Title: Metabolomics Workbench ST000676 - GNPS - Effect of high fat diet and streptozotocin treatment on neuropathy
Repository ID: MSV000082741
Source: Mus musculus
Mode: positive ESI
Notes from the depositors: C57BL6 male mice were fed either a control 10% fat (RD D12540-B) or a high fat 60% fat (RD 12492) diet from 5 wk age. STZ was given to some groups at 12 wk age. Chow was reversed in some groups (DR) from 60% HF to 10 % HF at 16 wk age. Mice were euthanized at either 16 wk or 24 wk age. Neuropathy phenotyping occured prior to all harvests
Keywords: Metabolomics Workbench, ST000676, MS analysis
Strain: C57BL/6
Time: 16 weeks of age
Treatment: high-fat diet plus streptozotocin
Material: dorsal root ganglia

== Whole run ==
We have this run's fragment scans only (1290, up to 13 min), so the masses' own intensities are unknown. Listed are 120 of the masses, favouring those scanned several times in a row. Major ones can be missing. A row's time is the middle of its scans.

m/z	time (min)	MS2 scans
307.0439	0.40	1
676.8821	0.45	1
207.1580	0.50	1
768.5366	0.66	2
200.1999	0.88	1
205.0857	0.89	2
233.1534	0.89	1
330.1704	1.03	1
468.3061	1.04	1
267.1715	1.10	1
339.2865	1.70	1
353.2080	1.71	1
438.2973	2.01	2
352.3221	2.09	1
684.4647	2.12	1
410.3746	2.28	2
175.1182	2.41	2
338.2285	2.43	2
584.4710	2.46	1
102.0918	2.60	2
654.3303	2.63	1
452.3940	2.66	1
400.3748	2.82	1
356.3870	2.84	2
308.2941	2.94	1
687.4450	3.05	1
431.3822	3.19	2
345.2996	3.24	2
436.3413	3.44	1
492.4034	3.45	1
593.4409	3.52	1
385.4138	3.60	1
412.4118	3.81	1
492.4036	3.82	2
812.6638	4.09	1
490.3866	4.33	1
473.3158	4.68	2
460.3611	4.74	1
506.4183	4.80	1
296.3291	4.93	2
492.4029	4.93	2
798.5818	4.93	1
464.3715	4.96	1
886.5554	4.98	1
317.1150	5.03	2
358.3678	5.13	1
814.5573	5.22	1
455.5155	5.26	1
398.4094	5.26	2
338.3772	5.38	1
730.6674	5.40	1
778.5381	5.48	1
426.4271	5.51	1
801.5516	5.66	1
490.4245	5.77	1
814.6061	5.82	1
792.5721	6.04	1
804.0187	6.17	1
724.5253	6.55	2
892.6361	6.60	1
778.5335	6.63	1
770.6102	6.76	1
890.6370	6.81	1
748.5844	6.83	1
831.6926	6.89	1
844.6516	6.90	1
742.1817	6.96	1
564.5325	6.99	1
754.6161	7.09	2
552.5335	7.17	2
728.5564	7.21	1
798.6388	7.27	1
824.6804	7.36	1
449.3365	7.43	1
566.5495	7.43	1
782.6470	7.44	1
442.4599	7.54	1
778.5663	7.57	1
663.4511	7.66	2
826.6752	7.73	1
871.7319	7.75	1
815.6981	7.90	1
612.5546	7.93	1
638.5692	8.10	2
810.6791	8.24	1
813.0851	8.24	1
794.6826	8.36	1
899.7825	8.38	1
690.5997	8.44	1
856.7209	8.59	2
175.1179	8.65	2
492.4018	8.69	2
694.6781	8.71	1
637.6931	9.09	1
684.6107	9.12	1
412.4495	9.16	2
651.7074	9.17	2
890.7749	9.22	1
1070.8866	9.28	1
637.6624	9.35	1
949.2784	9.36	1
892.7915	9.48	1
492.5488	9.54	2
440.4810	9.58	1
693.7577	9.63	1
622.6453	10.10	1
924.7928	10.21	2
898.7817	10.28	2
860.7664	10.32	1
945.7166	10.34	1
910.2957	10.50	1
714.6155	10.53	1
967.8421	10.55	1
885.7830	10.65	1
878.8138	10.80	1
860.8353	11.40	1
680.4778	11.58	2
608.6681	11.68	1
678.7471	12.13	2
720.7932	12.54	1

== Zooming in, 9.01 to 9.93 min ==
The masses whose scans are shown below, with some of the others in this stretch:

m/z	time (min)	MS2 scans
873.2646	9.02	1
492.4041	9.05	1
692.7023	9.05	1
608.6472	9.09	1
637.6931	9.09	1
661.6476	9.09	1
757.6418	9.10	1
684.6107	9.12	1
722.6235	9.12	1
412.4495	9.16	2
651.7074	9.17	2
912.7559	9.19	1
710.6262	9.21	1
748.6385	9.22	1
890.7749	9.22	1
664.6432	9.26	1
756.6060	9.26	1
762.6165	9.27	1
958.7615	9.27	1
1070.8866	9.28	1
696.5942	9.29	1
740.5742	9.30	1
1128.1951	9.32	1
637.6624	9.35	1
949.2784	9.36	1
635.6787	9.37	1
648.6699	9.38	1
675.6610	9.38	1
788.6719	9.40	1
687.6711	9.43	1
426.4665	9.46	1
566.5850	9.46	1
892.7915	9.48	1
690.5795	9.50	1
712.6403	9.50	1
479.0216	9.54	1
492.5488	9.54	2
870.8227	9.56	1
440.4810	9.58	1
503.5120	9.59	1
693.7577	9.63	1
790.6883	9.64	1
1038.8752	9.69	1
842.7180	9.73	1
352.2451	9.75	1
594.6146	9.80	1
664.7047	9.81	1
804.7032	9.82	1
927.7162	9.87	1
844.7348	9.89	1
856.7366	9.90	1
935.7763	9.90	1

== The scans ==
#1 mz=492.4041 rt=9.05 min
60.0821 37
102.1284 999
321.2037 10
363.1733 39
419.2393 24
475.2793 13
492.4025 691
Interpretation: Ion formula probably C30H54NO4+. Confidence 0.81.

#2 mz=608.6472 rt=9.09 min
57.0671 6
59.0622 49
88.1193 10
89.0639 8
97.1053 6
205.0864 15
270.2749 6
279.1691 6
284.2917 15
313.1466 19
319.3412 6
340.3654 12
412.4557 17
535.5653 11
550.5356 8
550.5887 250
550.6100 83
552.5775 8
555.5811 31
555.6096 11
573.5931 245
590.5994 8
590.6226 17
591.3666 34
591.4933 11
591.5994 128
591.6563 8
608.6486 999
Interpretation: Reads as inorganic or metal-containing ion. Confidence 0.80.

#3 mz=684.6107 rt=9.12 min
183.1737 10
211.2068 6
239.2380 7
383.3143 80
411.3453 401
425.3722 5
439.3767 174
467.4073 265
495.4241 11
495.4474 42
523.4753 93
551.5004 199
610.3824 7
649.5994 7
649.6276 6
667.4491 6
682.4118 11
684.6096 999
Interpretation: triacylglycerol; TG 38:0; C41H78O6; [M+NH4]+. Sum composition; the individual chains are not resolved.
Assigned peaks: 684.6096: C41H82NO6+ (precursor); 551.5004: C35H67O4+; 467.4073: C29H55O4+; 439.3767: C27H51O4+; 411.3453: C25H47O4+; 383.3143: C23H43O4+

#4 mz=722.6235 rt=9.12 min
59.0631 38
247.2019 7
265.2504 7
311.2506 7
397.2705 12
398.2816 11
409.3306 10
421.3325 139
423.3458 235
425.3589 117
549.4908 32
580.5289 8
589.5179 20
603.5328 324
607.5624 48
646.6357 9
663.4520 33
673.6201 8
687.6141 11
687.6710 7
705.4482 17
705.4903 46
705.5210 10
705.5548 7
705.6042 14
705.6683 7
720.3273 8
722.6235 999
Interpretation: Candidate ion formulas, none certain: C44H84NO6+ 0.17.

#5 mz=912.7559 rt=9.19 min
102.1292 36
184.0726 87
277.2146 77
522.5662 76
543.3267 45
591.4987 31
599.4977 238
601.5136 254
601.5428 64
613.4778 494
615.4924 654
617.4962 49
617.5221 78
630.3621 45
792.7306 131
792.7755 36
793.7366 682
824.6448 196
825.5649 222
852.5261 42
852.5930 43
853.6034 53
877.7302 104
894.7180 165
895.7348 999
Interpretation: Ion formula probably C57H100NO7+. The selected precursor is its M+2 isotope peak.

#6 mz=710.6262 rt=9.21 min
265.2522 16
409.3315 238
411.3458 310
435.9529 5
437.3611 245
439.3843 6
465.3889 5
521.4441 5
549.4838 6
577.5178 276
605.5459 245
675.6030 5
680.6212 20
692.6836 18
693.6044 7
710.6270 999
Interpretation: Lipid: TG 40:1 (C43H80O6, [M+NH4]+).
Assigned peaks: 710.6270: C43H84NO6+ (precursor); 680.6212: C42H82NO5+; 577.5178: C37H69O4+; 437.3611: C27H49O4+; 411.3458: C25H47O4+; 409.3315: C25H45O4+; 265.2522: C18H33O+

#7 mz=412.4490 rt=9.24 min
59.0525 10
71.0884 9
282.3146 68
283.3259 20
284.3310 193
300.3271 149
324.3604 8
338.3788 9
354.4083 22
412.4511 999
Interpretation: C27H58NO+; most likely C27H58NO as [M]+. No structure assigned. Confidence 0.90. Likely class: Organonitrogen compounds.
Assigned peaks: 412.4511: C27H58NO+ (precursor); 354.4083: C24H52N+; 338.3788: C23H48N+; 300.3271: C19H42NO+; 284.3310: C19H42N+; 282.3146: C19H40N+

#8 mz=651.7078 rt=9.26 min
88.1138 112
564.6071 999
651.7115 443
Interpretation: Reads as inorganic or metal-containing ion. This scan alone may not settle the call. Confidence 0.78.

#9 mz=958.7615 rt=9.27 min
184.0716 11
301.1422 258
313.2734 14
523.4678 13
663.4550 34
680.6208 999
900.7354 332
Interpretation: Ion formula probably C56H105NNaO9+. This ion alone may not settle the call. Confidence 0.73.
Assigned peaks: 900.7354: C54H101NaO8+•; 680.6208: C42H82NO5+

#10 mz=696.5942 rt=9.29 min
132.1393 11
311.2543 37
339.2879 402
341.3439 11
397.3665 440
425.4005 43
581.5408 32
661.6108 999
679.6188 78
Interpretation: Ion formula probably C45H78NO4+. This scan alone may not settle the call.

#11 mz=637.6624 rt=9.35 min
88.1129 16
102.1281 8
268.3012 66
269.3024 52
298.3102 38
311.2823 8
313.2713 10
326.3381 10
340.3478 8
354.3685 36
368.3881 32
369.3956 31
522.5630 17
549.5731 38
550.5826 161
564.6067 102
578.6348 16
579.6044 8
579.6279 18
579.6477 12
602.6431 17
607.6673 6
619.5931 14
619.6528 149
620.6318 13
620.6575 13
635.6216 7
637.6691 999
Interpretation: Neutral losses: H2O to 619.6528. By mass alone: 102.1281 C6H16N+, 88.1129 C5H14N+.

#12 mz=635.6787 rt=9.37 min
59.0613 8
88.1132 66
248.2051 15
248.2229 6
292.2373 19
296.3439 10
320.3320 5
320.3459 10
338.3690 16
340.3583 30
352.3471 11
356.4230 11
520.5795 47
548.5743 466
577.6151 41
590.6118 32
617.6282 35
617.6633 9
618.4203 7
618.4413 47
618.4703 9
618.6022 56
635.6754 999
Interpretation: Candidate ion formulas, none certain: C42H87N2O+ 0.20.

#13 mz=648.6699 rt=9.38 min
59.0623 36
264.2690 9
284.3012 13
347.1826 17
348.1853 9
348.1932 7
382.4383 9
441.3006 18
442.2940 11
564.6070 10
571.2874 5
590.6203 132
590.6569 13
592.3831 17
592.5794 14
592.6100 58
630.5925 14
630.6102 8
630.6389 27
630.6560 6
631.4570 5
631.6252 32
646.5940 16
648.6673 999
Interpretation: Reads as inorganic or metal-containing ion. This scan alone may not settle the call. Confidence 0.77.

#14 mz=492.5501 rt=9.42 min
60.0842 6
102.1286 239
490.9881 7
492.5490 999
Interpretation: Composition C34H70N+; not identified further. This scan alone may not settle the call. Confidence 0.94.
Assigned peaks: 492.5490: C34H70N+ (precursor); 102.1286: C6H16N+

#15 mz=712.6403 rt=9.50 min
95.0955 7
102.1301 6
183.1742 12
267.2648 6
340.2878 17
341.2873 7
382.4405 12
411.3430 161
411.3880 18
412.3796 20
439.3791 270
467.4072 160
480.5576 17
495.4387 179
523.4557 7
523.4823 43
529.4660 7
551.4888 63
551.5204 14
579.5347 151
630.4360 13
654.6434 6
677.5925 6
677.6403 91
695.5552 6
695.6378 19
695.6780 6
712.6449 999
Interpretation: Composition C43H86NO6+; not identified further. Confidence 0.95. Likely class: Glycerolipids. This scan alone may not settle the call.
Assigned peaks: 712.6449: C43H86NO6+ (precursor); 579.5347: C37H71O4+; 495.4387: C31H59O4+; 467.4072: C29H55O4+; 439.3791: C27H51O4+; 412.3796: C25H50NO3+; 382.4405: C26H56N+; 183.1742: C12H23O+

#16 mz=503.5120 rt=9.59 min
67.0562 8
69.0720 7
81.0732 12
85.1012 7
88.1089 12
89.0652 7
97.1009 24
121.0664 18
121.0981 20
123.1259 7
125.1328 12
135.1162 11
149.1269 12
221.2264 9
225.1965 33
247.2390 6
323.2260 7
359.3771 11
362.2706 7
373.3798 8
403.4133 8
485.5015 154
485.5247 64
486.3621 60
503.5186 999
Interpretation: Neutral losses: H2O to 485.5015. By mass alone: 135.1162 C10H15+, 125.1328 C9H17+, 97.1009 C7H13+.

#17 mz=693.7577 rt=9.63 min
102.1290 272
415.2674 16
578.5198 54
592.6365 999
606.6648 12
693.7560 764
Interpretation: Reads as inorganic or metal-containing ion. Confidence 0.80.

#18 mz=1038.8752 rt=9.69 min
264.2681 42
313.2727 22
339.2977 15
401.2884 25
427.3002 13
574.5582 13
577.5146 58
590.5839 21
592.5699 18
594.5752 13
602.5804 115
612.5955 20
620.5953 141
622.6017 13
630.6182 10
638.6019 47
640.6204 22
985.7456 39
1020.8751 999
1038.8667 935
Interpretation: Ion formula probably C62H118NO10+. The selected precursor is its M+2 isotope peak.

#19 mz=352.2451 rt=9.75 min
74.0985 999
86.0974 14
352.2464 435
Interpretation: Ion formula probably C20H34NO4+. This scan alone may not settle the call.

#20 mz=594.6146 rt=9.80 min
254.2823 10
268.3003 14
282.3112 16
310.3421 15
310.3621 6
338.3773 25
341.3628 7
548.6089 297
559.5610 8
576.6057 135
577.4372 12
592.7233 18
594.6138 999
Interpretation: Neutral losses: H2O to 576.6057, CH2O2 to 548.6089.

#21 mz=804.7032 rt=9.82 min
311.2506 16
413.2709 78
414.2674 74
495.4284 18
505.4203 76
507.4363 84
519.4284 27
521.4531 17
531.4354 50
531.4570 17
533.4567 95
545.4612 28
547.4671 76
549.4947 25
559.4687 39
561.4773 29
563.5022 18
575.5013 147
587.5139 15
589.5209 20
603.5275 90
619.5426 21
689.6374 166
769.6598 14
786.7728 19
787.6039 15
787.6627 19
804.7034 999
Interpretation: Composition C50H94NO6+; not identified further. This scan alone may not settle the call.

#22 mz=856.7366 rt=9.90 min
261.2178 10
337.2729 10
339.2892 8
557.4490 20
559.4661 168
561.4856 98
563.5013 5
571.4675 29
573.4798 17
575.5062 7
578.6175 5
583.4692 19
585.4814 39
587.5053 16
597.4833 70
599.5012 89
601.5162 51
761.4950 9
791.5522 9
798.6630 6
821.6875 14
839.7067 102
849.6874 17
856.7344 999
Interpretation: Composition C54H98NO6+; not identified further. This scan alone may not settle the call.

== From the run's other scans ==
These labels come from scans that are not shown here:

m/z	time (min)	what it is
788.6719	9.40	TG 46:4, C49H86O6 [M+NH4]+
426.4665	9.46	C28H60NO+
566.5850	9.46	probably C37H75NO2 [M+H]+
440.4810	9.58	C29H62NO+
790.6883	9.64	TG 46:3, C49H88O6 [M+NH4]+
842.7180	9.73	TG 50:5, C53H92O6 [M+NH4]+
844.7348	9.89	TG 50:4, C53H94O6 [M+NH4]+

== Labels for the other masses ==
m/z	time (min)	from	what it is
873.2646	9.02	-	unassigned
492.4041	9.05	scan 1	tentatively C30H54NO4+
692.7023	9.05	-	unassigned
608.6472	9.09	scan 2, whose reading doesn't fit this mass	unassigned
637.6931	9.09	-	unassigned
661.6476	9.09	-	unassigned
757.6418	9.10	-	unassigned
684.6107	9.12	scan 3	TG 38:0, C41H78O6 [M+NH4]+
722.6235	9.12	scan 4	unassigned
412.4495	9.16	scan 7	probably C27H58NO [M]+
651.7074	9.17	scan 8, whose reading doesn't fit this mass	unassigned
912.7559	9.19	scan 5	perhaps an isotope peak of C57H100NO7+
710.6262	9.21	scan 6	TG 40:1, C43H80O6 [M+NH4]+
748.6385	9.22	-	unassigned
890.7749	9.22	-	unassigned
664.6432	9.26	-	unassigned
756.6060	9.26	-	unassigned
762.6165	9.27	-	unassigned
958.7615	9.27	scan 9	tentatively C56H105NNaO9+
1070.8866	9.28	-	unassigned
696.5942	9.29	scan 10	tentatively C45H78NO4+
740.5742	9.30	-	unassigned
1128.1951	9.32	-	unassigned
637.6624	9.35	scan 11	unassigned
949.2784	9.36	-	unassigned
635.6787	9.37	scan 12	unassigned
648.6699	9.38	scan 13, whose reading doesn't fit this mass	unassigned
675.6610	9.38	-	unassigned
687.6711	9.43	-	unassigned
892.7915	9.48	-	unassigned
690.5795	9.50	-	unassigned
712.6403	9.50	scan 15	probably C43H86NO6+
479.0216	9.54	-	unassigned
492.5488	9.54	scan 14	probably C34H70N+
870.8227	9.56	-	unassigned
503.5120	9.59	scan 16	unassigned
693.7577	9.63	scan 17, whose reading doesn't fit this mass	unassigned
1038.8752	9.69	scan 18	perhaps an isotope peak of C62H118NO10+
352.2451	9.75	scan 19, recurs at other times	tentatively C20H34NO4+ (perhaps background, or a peak's tail)
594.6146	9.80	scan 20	unassigned
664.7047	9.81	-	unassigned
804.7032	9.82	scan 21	probably C50H94NO6+
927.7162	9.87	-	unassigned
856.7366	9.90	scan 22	probably C54H98NO6+
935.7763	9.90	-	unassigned